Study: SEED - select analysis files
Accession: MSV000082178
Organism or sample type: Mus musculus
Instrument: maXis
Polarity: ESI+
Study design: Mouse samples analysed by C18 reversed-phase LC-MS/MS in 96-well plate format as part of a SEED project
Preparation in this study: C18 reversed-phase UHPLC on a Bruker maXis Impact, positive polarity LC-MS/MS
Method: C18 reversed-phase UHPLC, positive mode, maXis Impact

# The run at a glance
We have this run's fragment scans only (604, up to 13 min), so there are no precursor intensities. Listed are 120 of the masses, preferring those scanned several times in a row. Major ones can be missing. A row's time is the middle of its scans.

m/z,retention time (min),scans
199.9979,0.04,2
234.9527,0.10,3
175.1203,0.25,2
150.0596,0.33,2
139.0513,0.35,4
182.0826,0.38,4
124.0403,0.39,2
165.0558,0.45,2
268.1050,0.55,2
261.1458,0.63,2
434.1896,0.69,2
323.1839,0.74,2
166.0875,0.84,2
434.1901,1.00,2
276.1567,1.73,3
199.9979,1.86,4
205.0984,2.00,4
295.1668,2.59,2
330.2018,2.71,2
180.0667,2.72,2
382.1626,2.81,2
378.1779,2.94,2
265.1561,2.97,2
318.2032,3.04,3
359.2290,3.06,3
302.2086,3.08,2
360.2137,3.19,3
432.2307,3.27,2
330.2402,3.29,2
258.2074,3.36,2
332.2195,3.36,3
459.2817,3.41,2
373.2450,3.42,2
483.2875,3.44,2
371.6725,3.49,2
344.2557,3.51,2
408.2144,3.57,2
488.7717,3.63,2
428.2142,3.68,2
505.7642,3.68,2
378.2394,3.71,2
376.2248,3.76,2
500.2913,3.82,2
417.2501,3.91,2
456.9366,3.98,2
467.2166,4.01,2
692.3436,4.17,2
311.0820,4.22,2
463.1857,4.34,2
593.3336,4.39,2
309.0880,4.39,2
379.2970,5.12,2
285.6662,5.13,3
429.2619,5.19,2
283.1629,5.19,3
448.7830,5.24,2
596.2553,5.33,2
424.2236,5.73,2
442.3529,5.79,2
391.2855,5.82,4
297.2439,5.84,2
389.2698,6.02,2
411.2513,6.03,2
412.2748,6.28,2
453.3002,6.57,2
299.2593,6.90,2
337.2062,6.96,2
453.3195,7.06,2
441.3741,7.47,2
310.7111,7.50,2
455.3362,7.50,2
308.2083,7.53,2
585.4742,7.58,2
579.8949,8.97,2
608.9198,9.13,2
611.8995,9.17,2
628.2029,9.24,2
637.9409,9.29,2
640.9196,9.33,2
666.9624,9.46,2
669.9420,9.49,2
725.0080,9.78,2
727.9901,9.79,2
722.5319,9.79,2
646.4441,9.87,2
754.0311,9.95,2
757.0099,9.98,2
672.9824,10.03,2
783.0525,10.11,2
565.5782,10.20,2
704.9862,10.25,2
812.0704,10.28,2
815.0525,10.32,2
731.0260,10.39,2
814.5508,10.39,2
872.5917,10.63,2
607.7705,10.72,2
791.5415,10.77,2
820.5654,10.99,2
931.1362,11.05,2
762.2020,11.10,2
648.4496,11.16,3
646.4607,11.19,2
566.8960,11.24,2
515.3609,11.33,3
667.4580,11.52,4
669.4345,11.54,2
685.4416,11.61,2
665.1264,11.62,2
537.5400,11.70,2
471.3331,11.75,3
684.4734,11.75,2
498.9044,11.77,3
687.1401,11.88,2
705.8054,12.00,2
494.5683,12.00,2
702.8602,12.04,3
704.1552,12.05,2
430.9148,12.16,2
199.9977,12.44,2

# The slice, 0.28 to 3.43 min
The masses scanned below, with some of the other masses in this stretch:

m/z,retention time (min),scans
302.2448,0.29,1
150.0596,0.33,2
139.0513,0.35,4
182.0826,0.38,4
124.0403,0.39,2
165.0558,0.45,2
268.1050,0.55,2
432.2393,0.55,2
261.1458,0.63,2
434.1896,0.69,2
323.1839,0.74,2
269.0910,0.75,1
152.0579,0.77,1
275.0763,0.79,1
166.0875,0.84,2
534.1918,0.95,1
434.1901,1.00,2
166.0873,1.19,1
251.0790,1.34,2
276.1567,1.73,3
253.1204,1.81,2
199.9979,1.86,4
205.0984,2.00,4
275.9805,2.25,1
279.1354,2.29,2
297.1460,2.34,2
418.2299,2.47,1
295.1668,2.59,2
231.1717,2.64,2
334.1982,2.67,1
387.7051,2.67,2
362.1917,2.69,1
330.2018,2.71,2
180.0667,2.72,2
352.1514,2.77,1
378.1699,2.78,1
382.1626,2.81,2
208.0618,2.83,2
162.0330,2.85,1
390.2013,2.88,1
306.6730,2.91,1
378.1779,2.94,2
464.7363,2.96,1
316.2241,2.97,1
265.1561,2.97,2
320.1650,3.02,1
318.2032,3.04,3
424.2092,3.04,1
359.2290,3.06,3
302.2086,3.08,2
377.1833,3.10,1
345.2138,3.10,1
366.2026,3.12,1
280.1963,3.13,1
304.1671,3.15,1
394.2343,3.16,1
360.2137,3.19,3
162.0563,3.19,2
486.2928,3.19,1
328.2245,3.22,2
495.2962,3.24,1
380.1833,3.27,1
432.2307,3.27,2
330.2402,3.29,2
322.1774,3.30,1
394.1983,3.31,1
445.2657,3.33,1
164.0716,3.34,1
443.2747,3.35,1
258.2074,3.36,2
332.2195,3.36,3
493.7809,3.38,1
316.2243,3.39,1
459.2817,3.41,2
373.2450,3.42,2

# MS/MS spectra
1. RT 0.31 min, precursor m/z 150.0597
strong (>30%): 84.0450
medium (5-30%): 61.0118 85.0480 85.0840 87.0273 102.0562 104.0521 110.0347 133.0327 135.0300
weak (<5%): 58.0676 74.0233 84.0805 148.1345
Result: The ion is C5H12NO2S+.
Peak formulas, by exact mass:
  133.0327: C5H9O2S+ (loss of NH3)
  104.0521: C4H10NS+ (loss of CH2O2)
  102.0562: C4H8NO2+ (loss of CH4S)
  87.0273: C4H7S+ (loss of CH5NO2)
  84.0805: C5H10N+ (loss of H2O2S)
  84.0450: C4H6NO+
  74.0233: C2H4NO2+ (loss of C3H8S)
  61.0118: C2H5S+ (loss of C3H7NO2)

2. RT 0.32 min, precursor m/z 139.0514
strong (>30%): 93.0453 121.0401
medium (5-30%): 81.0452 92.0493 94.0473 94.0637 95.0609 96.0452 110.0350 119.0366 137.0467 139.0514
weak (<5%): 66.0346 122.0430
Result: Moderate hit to Urocanic acid, O=C(O)C=Cc1c[nH]cn1; C6H6N2O2 as [M+H]+. The formula is firmer than the structure.
Peak formulas, by exact mass:
  121.0401: C6H5N2O+ (loss of H2O)
  95.0609: C5H7N2+ (loss of CO2)
  93.0453: C5H5N2+ (loss of CH2O2)
  66.0346: C4H4N+ (loss of C2H3NO2)

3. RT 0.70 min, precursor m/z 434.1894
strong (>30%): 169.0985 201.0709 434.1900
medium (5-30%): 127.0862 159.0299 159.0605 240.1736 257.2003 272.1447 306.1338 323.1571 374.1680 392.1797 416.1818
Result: Likely formula C17H31N5O4S2 ([M+H]+, ion C17H32N5O4S2+).
Peak formulas, by exact mass:
  434.1900: precursor
  416.1818: C17H30N5O3S2+ (loss of H2O)
  392.1797: C15H30N5O3S2+ (loss of C2H2O)
  374.1680: C15H28N5O2S2+ (loss of C2H4O2)
  306.1338: C12H24N3O2S2+ (loss of C5H8N2O2)
  272.1447: C12H22N3O2S+ (loss of C5H10N2O2S)
  169.0985: C8H13N2O2+
  159.0605: C6H11N2OS+

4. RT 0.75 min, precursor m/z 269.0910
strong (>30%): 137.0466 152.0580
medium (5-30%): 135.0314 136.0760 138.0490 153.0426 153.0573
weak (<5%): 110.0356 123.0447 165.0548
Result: Likely Inosine, O=c1nc[nH]c2c1ncn2C1OC(CO)C(O)C1O (C10H12N4O5, [M+H]+). Class: Purine nucleosides.
Peak formulas, by exact mass:
  153.0426: C5H5N4O2+ (loss of C5H8O3)
  137.0466: C5H5N4O+ (*n1cnc2c(=O)nc[nH]c21)
  136.0760: C8H10NO+ (loss of C2H3N3O4)
  135.0314: C5H3N4O+ (*n1cnc2c(=O)nc[nH]c21)
  110.0356: C4H4N3O+ (loss of C6H9NO4)
Structure candidates for C10H12N4O5 [M+H]+, most likely first:
  Inosine, O=c1nc[nH]c2c1ncn2C1OC(CO)C(O)C1O (0.80)
  Allopurinol riboside, OCC1OC(n2ncc3c(O)ncnc32)C(O)C1O (0.04)
  something else (0.16)

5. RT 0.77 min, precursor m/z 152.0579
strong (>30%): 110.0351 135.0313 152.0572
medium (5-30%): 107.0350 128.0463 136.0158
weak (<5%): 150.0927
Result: The ion is C5H6N5O+.
Peak formulas, by exact mass:
  152.0572: precursor
  135.0313: C5H3N4O+ (loss of NH3)
  110.0351: C4H4N3O+ (loss of CH2N2)
  107.0350: C4H3N4+ (loss of CH3NO)

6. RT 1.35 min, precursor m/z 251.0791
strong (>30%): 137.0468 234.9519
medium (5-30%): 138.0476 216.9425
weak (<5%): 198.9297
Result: Best ion formula, uncertain: C10H11N4O4+.
Peak formulas, by exact mass:
  137.0468: C5H5N4O+ (loss of C5H6O3)
Structure candidates, most likely first:
  O=c1[nH]cnc2c1ncn2C1C=C(O)C(CO)O1 as [M+H]+ (in silico) (0.10)
  Inosine, O=c1nc[nH]c2c1ncn2C1OC(CO)C(O)C1O as [M+H-H2O]+ (0.07)
  O=c1[nH]cnc2c1ncn2C1OC(CO)=CC1O as [M+H]+ (0.07)
  something else (0.76)

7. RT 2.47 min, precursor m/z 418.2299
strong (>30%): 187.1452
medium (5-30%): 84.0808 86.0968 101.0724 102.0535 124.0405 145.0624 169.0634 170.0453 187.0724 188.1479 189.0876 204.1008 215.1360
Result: Likely formula C17H31N5O7 ([M+H]+, ion C17H32N5O7+).
Peak formulas, by exact mass:
  189.0876: C7H13N2O4+
  187.1452: C9H19N2O2+
  187.0724: C7H11N2O4+
  170.0453: C7H8NO4+
  169.0634: C7H9N2O3+
  145.0624: C5H9N2O3+
  124.0405: C6H6NO2+
  101.0724: C4H9N2O+
  86.0968: C5H12N+
  84.0808: C5H10N+
Structure candidates for C17H31N5O7 [M+H]+, most likely first:
  CCC(C)C(NC(=O)C(N)C(C)O)C(=O)NC(CC(N)=O)C(=O)NC(C)C(=O)O (in silico) (0.04)
  CC(C)CC(NC(=O)C(N)C(C)O)C(=O)NC(CC(N)=O)C(=O)NC(C)C(=O)O (in silico) (0.04)
  CC(C)CC(N)C(=O)NC(C(=O)NC(CC(N)=O)C(=O)NC(C)C(=O)O)C(C)O (in silico) (0.03)
  something else (0.89)

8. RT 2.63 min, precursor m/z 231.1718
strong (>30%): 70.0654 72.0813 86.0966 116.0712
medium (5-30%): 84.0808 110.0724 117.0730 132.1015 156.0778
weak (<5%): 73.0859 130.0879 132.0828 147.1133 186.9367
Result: Likely formula C11H22N2O3 ([M+H]+, ion C11H23N2O3+).
Peak formulas, by exact mass:
  132.1015: C6H14NO2+ (loss of C5H9NO)
  130.0879: C6H12NO2+ (loss of C5H11NO)
  116.0712: C5H10NO2+ (loss of C6H13NO)
  86.0966: C5H12N+ (loss of C6H11NO3)
  84.0808: C5H10N+ (loss of C6H13NO3)
  72.0813: C4H10N+ (loss of C7H13NO3)
  70.0654: C4H8N+ (loss of C7H15NO3)

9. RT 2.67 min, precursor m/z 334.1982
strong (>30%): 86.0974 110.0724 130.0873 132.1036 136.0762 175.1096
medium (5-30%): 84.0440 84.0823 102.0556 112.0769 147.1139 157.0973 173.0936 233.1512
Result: Best ion formula, uncertain: C14H28N3O6+. Another ion of the same compound would help confirm this.
Peak formulas, by exact mass:
  233.1512: C10H21N2O4+ (loss of C4H7NO2)
  175.1096: C7H15N2O3+ (loss of C7H13NO3)
  173.0936: C7H13N2O3+ (loss of C7H15NO3)
  157.0973: C7H13N2O2+ (loss of C7H15NO4)
  147.1139: C6H15N2O2+ (loss of C8H13NO4)
  136.0762: C8H10NO+
  132.1036: C6H14NO2+
  130.0873: C6H12NO2+
  112.0769: C6H10NO+
  110.0724: C5H8N3+
  102.0556: C4H8NO2+
  86.0974: C5H12N+
  84.0823: C5H10N+
  84.0440: C4H6NO+

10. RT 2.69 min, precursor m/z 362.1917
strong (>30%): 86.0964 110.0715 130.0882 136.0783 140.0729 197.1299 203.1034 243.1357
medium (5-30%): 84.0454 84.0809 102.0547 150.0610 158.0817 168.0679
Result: Likely formula C15H27N3O7 ([M+H]+, ion C15H28N3O7+).
Peak formulas, by exact mass:
  243.1357: C11H19N2O4+ (loss of C4H9NO3)
  203.1034: C8H15N2O4+ (loss of C7H13NO3)
  197.1299: C10H17N2O2+ (loss of C5H11NO5)
  168.0679: C8H10NO3+ (loss of C7H18N2O4)
  158.0817: C7H12NO3+
  140.0729: C7H10NO2+
  130.0882: C6H12NO2+
  110.0715: C5H8N3+
  102.0547: C4H8NO2+
  86.0964: C5H12N+
  84.0809: C5H10N+
  84.0454: C4H6NO+

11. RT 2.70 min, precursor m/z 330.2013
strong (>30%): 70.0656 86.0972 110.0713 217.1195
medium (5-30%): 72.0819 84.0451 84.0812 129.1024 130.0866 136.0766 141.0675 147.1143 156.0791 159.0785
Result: Likely formula C15H27N3O5 ([M+H]+, ion C15H28N3O5+).
Peak formulas, by exact mass:
  217.1195: C9H17N2O4+ (loss of C6H11NO)
  159.0785: C6H11N2O3+ (loss of C9H17NO2)
  147.1143: C6H15N2O2+ (loss of C9H13NO3)
  141.0675: C6H9N2O2+ (loss of C9H19NO3)
  136.0766: C8H10NO+ (loss of C7H18N2O4)
  130.0866: C6H12NO2+
  129.1024: C6H13N2O+
  110.0713: C5H8N3+
  86.0972: C5H12N+
  84.0812: C5H10N+
  84.0451: C4H6NO+
  72.0819: C4H10N+
  70.0656: C4H8N+

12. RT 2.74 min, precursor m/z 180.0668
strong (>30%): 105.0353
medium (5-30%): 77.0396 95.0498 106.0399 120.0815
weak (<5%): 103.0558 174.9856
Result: The ion is C9H10NO3+. Class: Benzene and substituted derivatives. Possibly formed in the source.
Peak formulas, by exact mass:
  105.0353: C7H5O+ (loss of C2H5NO2)
  103.0558: C8H7+ (loss of CH3NO3)
  95.0498: C6H7O+ (loss of C3H3NO2)
  77.0396: C6H5+ (loss of C3H5NO3)

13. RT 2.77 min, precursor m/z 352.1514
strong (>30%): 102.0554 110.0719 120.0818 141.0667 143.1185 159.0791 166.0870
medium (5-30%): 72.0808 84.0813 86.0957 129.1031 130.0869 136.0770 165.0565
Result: Likely formula C16H21N3O6 ([M+H]+, ion C16H22N3O6+).
Peak formulas, by exact mass:
  166.0870: C9H12NO2+ (loss of C7H10N2O4)
  165.0565: C9H9O3+ (loss of C7H13N3O3)
  143.1185: C7H15N2O+
  141.0667: C6H9N2O2+
  136.0770: C8H10NO+
  130.0869: C6H12NO2+
  129.1031: C6H13N2O+
  120.0818: C8H10N+
  110.0719: C5H8N3+
  102.0554: C4H8NO2+
  86.0957: C5H12N+
  84.0813: C5H10N+
  72.0808: C4H10N+

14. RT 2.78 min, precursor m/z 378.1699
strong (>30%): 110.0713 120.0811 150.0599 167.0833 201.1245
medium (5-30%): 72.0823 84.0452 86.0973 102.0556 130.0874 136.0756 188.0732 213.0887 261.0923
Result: Fragments with one fitting formula: 102.0556 C4H8NO2+, 86.0973 C5H12N+, 84.0452 C4H6NO+, 72.0823 C4H10N+.

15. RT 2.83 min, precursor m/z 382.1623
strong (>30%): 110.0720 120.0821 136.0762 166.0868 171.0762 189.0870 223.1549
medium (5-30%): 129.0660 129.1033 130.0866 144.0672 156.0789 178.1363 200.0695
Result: [M+H]+ of C17H23N3O7; a weak lead is Asp-Thr-Phe, CC(O)C(NC(=O)C(N)CC(=O)O)C(=O)NC(Cc1ccccc1)C(=O)O or something close to it.
Peak formulas, by exact mass:
  189.0870: C7H13N2O4+ (loss of C10H11NO3)
  171.0762: C7H11N2O3+
  166.0868: C9H12NO2+
  144.0672: C6H10NO3+
  136.0762: C8H10NO+
  130.0866: C6H12NO2+
  129.1033: C6H13N2O+
  129.0660: C5H9N2O2+
  120.0821: C8H10N+
  110.0720: C5H8N3+

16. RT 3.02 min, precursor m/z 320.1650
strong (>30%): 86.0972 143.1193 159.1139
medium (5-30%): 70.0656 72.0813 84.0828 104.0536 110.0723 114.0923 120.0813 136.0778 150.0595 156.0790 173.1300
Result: Likely formula C13H25N3O4S ([M+H]+, ion C13H26N3O4S+).
Peak formulas, by exact mass:
  173.1300: C8H17N2O2+ (loss of C5H9NO2S)
  159.1139: C7H15N2O2+ (loss of C6H11NO2S)
  150.0595: C5H12NO2S+ (loss of C8H14N2O2)
  143.1193: C7H15N2O+ (loss of C6H11NO3S)
  136.0778: C8H10NO+
  120.0813: C8H10N+
  114.0923: C6H12NO+
  110.0723: C5H8N3+
  104.0536: C4H10NS+
  86.0972: C5H12N+
  84.0828: C5H10N+
  72.0813: C4H10N+
  70.0656: C4H8N+

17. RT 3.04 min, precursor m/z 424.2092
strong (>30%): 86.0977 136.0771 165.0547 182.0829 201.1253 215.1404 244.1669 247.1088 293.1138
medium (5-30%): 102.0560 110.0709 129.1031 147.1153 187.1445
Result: Best ion formula, uncertain: C20H30N3O7+.
Peak formulas, by exact mass:
  293.1138: C14H17N2O5+ (loss of C6H13NO2)
  247.1088: C13H15N2O3+ (loss of C7H15NO4)
  244.1669: C11H22N3O3+ (loss of C9H8O4)
  215.1404: C10H19N2O3+
  201.1253: C9H17N2O3+
  187.1445: C9H19N2O2+
  182.0829: C9H12NO3+
  165.0547: C9H9O3+
  136.0771: C8H10NO+
  129.1031: C6H13N2O+
  110.0709: C5H8N3+
  102.0560: C4H8NO2+
  86.0977: C5H12N+
Structure candidates for C20H29N3O7 [M+H]+, most likely first:
  Glu-Leu-Tyr, CC(C)CC(NC(=O)C(N)CCC(=O)O)C(=O)NC(Cc1ccc(O)cc1)C(=O)O (0.08)
  Glu-Ile-Tyr, CCC(C)C(NC(=O)C(N)CCC(=O)O)C(=O)NC(Cc1ccc(O)cc1)C(=O)O (0.05)
  Ile-Glu-Tyr, CCC(C)C(N)C(=O)NC(CCC(=O)O)C(=O)NC(Cc1ccc(O)cc1)C(=O)O (0.05)
  something else (0.82)

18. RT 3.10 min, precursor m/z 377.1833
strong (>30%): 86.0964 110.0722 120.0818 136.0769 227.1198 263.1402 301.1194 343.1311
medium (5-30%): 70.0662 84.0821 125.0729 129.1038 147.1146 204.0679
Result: [M+H]+ of C18H24N4O5; a weak lead is Asn-Pro-Phe, NC(=O)CC(N)C(=O)N1CCCC1C(=O)NC(Cc1ccccc1)C(=O)O or something close to it.
Peak formulas, by exact mass:
  301.1194: C16H17N2O4+ (loss of C2H8N2O)
  263.1402: C14H19N2O3+ (loss of C4H6N2O2)
  227.1198: C14H15N2O+ (loss of C4H10N2O4)
  204.0679: C11H10NO3+ (loss of C7H15N3O2)
  147.1146: C6H15N2O2+
  136.0769: C8H10NO+
  129.1038: C6H13N2O+
  125.0729: C6H9N2O+
  120.0818: C8H10N+
  110.0722: C5H8N3+
  86.0964: C5H12N+
  84.0821: C5H10N+
  70.0662: C4H8N+

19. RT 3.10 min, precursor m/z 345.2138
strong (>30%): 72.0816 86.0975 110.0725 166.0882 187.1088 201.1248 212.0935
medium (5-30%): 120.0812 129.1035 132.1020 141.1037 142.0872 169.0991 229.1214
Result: [M+H]+ of C15H28N4O5; a weak lead is Leu-Asn-Val, CC(C)CC(N)C(=O)NC(CC(N)=O)C(=O)NC(C(=O)O)C(C)C or something close to it.
Peak formulas, by exact mass:
  229.1214: C10H17N2O4+ (loss of C5H12N2O)
  212.0935: C10H14NO4+ (loss of C5H15N3O)
  201.1248: C9H17N2O3+ (loss of C6H12N2O2)
  187.1088: C8H15N2O3+ (loss of C7H14N2O2)
  169.0991: C8H13N2O2+ (loss of C7H16N2O3)
  166.0882: C9H12NO2+ (loss of C6H17N3O3)
  142.0872: C7H12NO2+
  141.1037: C7H13N2O+
  132.1020: C6H14NO2+
  129.1035: C6H13N2O+
  120.0812: C8H10N+
  110.0725: C5H8N3+
  86.0975: C5H12N+
  72.0816: C4H10N+

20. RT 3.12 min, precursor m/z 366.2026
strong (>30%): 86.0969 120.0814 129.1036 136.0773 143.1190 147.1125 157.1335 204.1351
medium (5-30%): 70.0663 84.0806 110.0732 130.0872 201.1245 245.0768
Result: Likely formula C18H27N3O5 ([M+H]+, ion C18H28N3O5+).
Peak formulas, by exact mass:
  204.1351: C8H18N3O3+ (loss of C10H10O2)
  201.1245: C9H17N2O3+ (loss of C9H11NO2)
  157.1335: C8H17N2O+
  147.1125: C6H15N2O2+
  143.1190: C7H15N2O+
  136.0773: C8H10NO+
  130.0872: C6H12NO2+
  129.1036: C6H13N2O+
  120.0814: C8H10N+
  86.0969: C5H12N+
  84.0806: C5H10N+
  70.0663: C4H8N+
Structure candidates for C18H27N3O5 [M+H]+, most likely first:
  Leu-Ala-Tyr, CC(C)CC(N)C(=O)NC(C)C(=O)NC(Cc1ccc(O)cc1)C(=O)O (0.17)
  Ile-Ala-Tyr, CCC(C)C(N)C(=O)NC(C)C(=O)NC(Cc1ccc(O)cc1)C(=O)O (0.07)
  something else (0.76)

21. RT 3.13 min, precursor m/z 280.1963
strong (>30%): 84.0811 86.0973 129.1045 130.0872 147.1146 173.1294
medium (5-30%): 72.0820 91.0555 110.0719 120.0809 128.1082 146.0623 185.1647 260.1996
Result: Fragments with one fitting formula: 86.0973 C5H12N+, 72.0820 C4H10N+.

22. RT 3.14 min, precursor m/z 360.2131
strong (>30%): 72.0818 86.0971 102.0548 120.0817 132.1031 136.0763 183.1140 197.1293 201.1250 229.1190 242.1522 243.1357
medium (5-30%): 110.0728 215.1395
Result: Likely formula C16H29N3O6 ([M+H]+, ion C16H30N3O6+).
Peak formulas, by exact mass:
  243.1357: C11H19N2O4+ (loss of C5H11NO2)
  242.1522: C11H20N3O3+ (loss of C5H10O3)
  229.1190: C10H17N2O4+ (loss of C6H13NO2)
  215.1395: C10H19N2O3+ (loss of C6H11NO3)
  201.1250: C9H17N2O3+ (loss of C7H13NO3)
  197.1293: C10H17N2O2+ (loss of C6H13NO4)
  183.1140: C9H15N2O2+ (loss of C7H15NO4)
  136.0763: C8H10NO+
  132.1031: C6H14NO2+
  120.0817: C8H10N+
  110.0728: C5H8N3+
  102.0548: C4H8NO2+
  86.0971: C5H12N+
  72.0818: C4H10N+
Structure candidates for C16H29N3O6 [M+H]+, most likely first:
  Val-Glu-Leu, CC(C)CC(NC(=O)C(CCC(=O)O)NC(=O)C(N)C(C)C)C(=O)O (0.11)
  Glu-Leu-Val, CC(C)CC(NC(=O)C(N)CCC(=O)O)C(=O)NC(C(=O)O)C(C)C (0.06)
  Val-Glu-Ile, CCC(C)C(NC(=O)C(CCC(=O)O)NC(=O)C(N)C(C)C)C(=O)O (0.06)
  Glu-Val-Leu, CC(C)CC(NC(=O)C(NC(=O)C(N)CCC(=O)O)C(C)C)C(=O)O (0.04)
  Glu-Ile-Val, CCC(C)C(NC(=O)C(N)CCC(=O)O)C(=O)NC(C(=O)O)C(C)C (0.03)
  something else (0.70)

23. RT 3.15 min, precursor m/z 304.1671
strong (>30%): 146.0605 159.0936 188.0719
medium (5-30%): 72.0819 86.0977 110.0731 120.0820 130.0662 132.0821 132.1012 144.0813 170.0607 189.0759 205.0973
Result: [M+H]+ of C16H21N3O3; a weak lead is Val-trp, CC(C)C(N)C(=O)NC(Cc1c[nH]c2ccccc12)C(=O)O or something close to it. Class: Carboxylic acids and derivatives.
Peak formulas, by exact mass:
  205.0973: C11H13N2O2+ (loss of C5H9NO)
  188.0719: C11H10NO2+ (loss of C5H12N2O)
  170.0607: C11H8NO+ (loss of C5H14N2O2)
  159.0936: C10H11N2+ (loss of C6H11NO3)
  146.0605: C9H8NO+ (loss of C7H14N2O2)
  144.0813: C10H10N+ (loss of C6H12N2O3)
  132.0821: C9H10N+ (loss of C7H12N2O3)
  130.0662: C9H8N+ (loss of C7H14N2O3)
  120.0820: C8H10N+ (loss of C8H12N2O3)
  86.0977: C5H12N+
  72.0819: C4H10N+

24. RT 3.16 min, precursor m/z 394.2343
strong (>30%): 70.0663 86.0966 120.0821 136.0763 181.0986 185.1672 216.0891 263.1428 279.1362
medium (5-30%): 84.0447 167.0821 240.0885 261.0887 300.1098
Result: [M+H]+ of C20H31N3O5; a weak lead is Leu-Val-Tyr, CC(C)CC(N)C(=O)NC(C(=O)NC(Cc1ccc(O)cc1)C(=O)O)C(C)C or something close to it. Class: Polypeptides.
Peak formulas, by exact mass:
  279.1362: C14H19N2O4+ (loss of C6H13NO)
  240.0885: C11H14NO5+ (loss of C9H18N2)
  216.0891: C9H14NO5+ (loss of C11H18N2)
  185.1672: C10H21N2O+
  181.0986: C9H13N2O2+
  167.0821: C8H11N2O2+
  136.0763: C8H10NO+
  120.0821: C8H10N+
  86.0966: C5H12N+
  84.0447: C4H6NO+
  70.0663: C4H8N+

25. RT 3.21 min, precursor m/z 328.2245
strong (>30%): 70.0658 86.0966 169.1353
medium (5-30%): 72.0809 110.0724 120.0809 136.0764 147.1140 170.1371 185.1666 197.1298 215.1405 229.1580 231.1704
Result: Likely formula C16H29N3O4 ([M+H]+, ion C16H30N3O4+).
Peak formulas, by exact mass:
  231.1704: C11H23N2O3+ (loss of C5H7NO)
  215.1405: C10H19N2O3+ (loss of C6H11NO)
  197.1298: C10H17N2O2+ (loss of C6H13NO2)
  185.1666: C10H21N2O+ (loss of C6H9NO3)
  169.1353: C9H17N2O+ (loss of C7H13NO3)
  147.1140: C6H15N2O2+ (loss of C10H15NO2)
  136.0764: C8H10NO+ (loss of C8H20N2O3)
  120.0809: C8H10N+
  110.0724: C5H8N3+
  86.0966: C5H12N+
  72.0809: C4H10N+
  70.0658: C4H8N+
Structure candidates for C16H29N3O4 [M+H]+, most likely first:
  Pro-Val-Ile, CCC(C)C(NC(=O)C(NC(=O)C1CCCN1)C(C)C)C(=O)O (0.20)
  something else (0.80)

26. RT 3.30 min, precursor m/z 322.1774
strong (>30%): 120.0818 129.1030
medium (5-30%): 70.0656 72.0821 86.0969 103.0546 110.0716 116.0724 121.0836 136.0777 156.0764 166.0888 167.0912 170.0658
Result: Likely formula C16H23N3O4 ([M+H]+, ion C16H24N3O4+).
Peak formulas, by exact mass:
  166.0888: C9H12NO2+ (loss of C7H12N2O2)
  156.0764: C6H10N3O2+ (loss of C10H14O2)
  136.0777: C8H10NO+ (loss of C8H14N2O3)
  129.1030: C6H13N2O+ (loss of C10H11NO3)
  120.0818: C8H10N+
  116.0724: C5H10NO2+
  110.0716: C5H8N3+
  103.0546: C8H7+
  86.0969: C5H12N+
  72.0821: C4H10N+
  70.0656: C4H8N+

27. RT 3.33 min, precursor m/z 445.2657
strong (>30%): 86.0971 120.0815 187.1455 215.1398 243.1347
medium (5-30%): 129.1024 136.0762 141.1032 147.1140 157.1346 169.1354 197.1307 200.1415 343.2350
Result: Likely formula C20H36N4O7 ([M+H]+, ion C20H37N4O7+).
Peak formulas, by exact mass:
  343.2350: C16H31N4O4+ (loss of C4H6O3)
  243.1347: C11H19N2O4+
  215.1398: C10H19N2O3+
  200.1415: C9H18N3O2+
  197.1307: C10H17N2O2+
  187.1455: C9H19N2O2+
  169.1354: C9H17N2O+
  157.1346: C8H17N2O+
  147.1140: C6H15N2O2+
  141.1032: C7H13N2O+
  136.0762: C8H10NO+
  129.1024: C6H13N2O+
  120.0815: C8H10N+
  86.0971: C5H12N+

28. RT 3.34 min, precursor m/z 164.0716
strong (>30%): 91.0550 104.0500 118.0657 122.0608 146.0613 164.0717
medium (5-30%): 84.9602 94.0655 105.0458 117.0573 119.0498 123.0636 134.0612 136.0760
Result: Likely formula C9H9NO2 ([M+H]+, ion C9H10NO2+).
Peak formulas, by exact mass:
  164.0717: precursor
  146.0613: C9H8NO+ (loss of H2O)
  136.0760: C8H10NO+ (loss of CO)
  134.0612: C8H8NO+ (loss of CH2O)
  122.0608: C7H8NO+ (loss of C2H2O)
  119.0498: C8H7O+ (loss of CH3NO)
  118.0657: C8H8N+ (loss of CH2O2)
  104.0500: C7H6N+ (loss of C2H4O2)
  94.0655: C6H8N+ (loss of C3H2O2)
  91.0550: C7H7+ (loss of C2H3NO2)
Structure candidates for C9H9NO2 [M+H]+, most likely first:
  O=C1CCc2cccc(O)c2N1 (0.25)
  5-hydroxy-3,4-dihydro-2(1h)-quinolinone, O=C1CCc2c(O)cccc2N1 (0.11)
  O=C1CCc2cc(O)ccc2N1 (0.06)
  something else (0.58)

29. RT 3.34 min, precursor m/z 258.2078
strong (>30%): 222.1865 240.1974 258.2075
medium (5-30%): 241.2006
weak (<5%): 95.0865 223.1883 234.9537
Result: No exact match. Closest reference: swainsonine, OC1CN2CCCC(O)C2C1O ([M+H]+ 174.1125), shifted by +84.0939 (+C6H12). Formula C14H27NO3, [M+H]+. The scaffold is a hypothesis.
Peak formulas, by exact mass:
  258.2075: precursor
  240.1974: C14H26NO2+ (loss of H2O)
  222.1865: C14H24NO+ (loss of 2 H2O)

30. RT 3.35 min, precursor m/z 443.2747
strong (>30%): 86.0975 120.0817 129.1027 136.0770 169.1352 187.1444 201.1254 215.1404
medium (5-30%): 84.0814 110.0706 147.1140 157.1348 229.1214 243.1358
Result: Best ion formula, uncertain: C25H36N3O4+. What was isolated is the M+1 isotope of that ion.

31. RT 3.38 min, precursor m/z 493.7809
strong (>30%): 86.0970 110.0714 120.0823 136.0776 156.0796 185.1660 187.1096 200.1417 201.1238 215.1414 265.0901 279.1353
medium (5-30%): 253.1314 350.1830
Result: Fragments with one fitting formula: 136.0776 C8H10NO+, 120.0823 C8H10N+, 86.0970 C5H12N+.

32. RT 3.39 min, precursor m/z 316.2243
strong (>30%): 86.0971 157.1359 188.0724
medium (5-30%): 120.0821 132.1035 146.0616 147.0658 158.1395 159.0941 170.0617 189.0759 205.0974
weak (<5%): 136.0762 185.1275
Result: Likely formula C15H29N3O4 ([M+H]+, ion C15H30N3O4+).
Peak formulas, by exact mass:
  170.0617: C11H8NO+
  159.0941: C10H11N2+
  157.1359: C8H17N2O+ (loss of C7H13NO3)
  146.0616: C9H8NO+
  136.0762: C8H10NO+
  132.1035: C6H14NO2+ (loss of C9H16N2O2)
  120.0821: C8H10N+
  86.0971: C5H12N+
Structure candidates for C15H29N3O4 [M+H]+, most likely first:
  Leu-Ala-Leu, CC(C)CC(N)C(=O)NC(C)C(=O)NC(CC(C)C)C(=O)O (0.13)
  Leu-Ala-Ile, CCC(C)C(NC(=O)C(C)NC(=O)C(N)CC(C)C)C(=O)O (0.04)
  Ile-Ala-Leu, CCC(C)C(N)C(=O)NC(C)C(=O)NC(CC(C)C)C(=O)O (0.04)
  Ile-Ala-Ile, CCC(C)C(N)C(=O)NC(C)C(=O)NC(C(=O)O)C(C)CC (0.03)
  something else (0.76)

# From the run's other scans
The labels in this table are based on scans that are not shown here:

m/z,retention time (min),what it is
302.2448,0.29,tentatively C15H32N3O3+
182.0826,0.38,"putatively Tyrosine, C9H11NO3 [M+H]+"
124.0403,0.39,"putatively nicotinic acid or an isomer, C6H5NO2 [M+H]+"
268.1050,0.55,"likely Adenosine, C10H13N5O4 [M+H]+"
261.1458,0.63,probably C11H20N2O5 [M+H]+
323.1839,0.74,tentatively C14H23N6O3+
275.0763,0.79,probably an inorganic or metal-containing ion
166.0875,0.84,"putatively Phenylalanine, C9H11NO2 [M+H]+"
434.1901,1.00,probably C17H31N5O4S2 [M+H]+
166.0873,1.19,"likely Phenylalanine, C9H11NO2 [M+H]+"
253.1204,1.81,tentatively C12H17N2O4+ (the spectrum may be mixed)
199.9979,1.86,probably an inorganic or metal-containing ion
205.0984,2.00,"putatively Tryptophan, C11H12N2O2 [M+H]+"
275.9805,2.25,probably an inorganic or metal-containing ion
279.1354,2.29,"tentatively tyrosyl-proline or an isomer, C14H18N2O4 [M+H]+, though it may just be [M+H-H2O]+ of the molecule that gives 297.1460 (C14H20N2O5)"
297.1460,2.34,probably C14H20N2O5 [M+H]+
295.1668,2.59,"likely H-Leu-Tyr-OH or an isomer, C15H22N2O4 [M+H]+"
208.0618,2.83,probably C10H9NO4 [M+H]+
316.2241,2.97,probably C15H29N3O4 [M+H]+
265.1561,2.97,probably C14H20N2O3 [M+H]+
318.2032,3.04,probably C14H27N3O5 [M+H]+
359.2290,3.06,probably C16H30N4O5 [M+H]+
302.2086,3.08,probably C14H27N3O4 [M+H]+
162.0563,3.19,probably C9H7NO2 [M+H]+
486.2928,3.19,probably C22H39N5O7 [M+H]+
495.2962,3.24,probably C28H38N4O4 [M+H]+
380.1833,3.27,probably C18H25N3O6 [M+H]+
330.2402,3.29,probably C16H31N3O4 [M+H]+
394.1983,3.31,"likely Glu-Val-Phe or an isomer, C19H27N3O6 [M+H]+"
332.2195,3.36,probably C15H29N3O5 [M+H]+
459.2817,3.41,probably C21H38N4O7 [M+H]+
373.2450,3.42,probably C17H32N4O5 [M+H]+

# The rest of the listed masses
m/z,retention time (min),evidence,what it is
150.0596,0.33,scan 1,C5H12NO2S+
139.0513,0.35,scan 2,"tentatively Urocanic acid or an isomer, C6H6N2O2 [M+H]+"
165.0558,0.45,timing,probably [M+H-NH3]+ of the molecule that gives 182.0826 (putatively Tyrosine)
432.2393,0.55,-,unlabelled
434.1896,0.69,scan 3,probably C17H31N5O4S2 [M+H]+
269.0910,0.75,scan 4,"likely Inosine, C10H12N4O5 [M+H]+"
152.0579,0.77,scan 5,C5H6N5O+
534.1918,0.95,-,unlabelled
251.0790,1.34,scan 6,tentatively C10H11N4O4+
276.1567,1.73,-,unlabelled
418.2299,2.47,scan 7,probably C17H31N5O7 [M+H]+
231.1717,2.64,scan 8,probably C11H22N2O3 [M+H]+
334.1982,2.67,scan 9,tentatively C14H28N3O6+
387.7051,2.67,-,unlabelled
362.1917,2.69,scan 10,probably C15H27N3O7 [M+H]+
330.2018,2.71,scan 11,probably C15H27N3O5 [M+H]+
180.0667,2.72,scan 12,C9H10NO3+
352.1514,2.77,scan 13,probably C16H21N3O6 [M+H]+
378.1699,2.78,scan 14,unlabelled
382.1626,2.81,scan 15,"tentatively Asp-Thr-Phe or an isomer, C17H23N3O7 [M+H]+"
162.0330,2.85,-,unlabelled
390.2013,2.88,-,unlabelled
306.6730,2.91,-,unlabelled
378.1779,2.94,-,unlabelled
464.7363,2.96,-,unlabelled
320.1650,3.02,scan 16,probably C13H25N3O4S [M+H]+
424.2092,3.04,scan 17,tentatively C20H30N3O7+
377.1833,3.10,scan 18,"tentatively Asn-Pro-Phe or an isomer, C18H24N4O5 [M+H]+"
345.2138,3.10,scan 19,"tentatively Leu-Asn-Val or an isomer, C15H28N4O5 [M+H]+"
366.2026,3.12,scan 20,probably C18H27N3O5 [M+H]+
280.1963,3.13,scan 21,unlabelled
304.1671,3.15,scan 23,"tentatively Val-trp or an isomer, C16H21N3O3 [M+H]+"
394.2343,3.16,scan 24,"tentatively Leu-Val-Tyr or an isomer, C20H31N3O5 [M+H]+"
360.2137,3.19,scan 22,probably C16H29N3O6 [M+H]+
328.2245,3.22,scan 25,probably C16H29N3O4 [M+H]+
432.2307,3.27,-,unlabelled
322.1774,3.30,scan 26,probably C16H23N3O4 [M+H]+
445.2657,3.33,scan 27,probably C20H36N4O7 [M+H]+
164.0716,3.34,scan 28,probably C9H9NO2 [M+H]+
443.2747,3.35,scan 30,perhaps an isotope peak of C25H36N3O4+
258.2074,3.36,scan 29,probably C14H27NO3 [M+H]+
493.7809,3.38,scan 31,unlabelled
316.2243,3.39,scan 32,probably C15H29N3O4 [M+H]+

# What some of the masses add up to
- At 0.38 min, 2 masses probably come from one molecule, putatively Tyrosine (C9H11NO3): 182.0826 [M+H]+ and 165.0558 [M+H-NH3]+.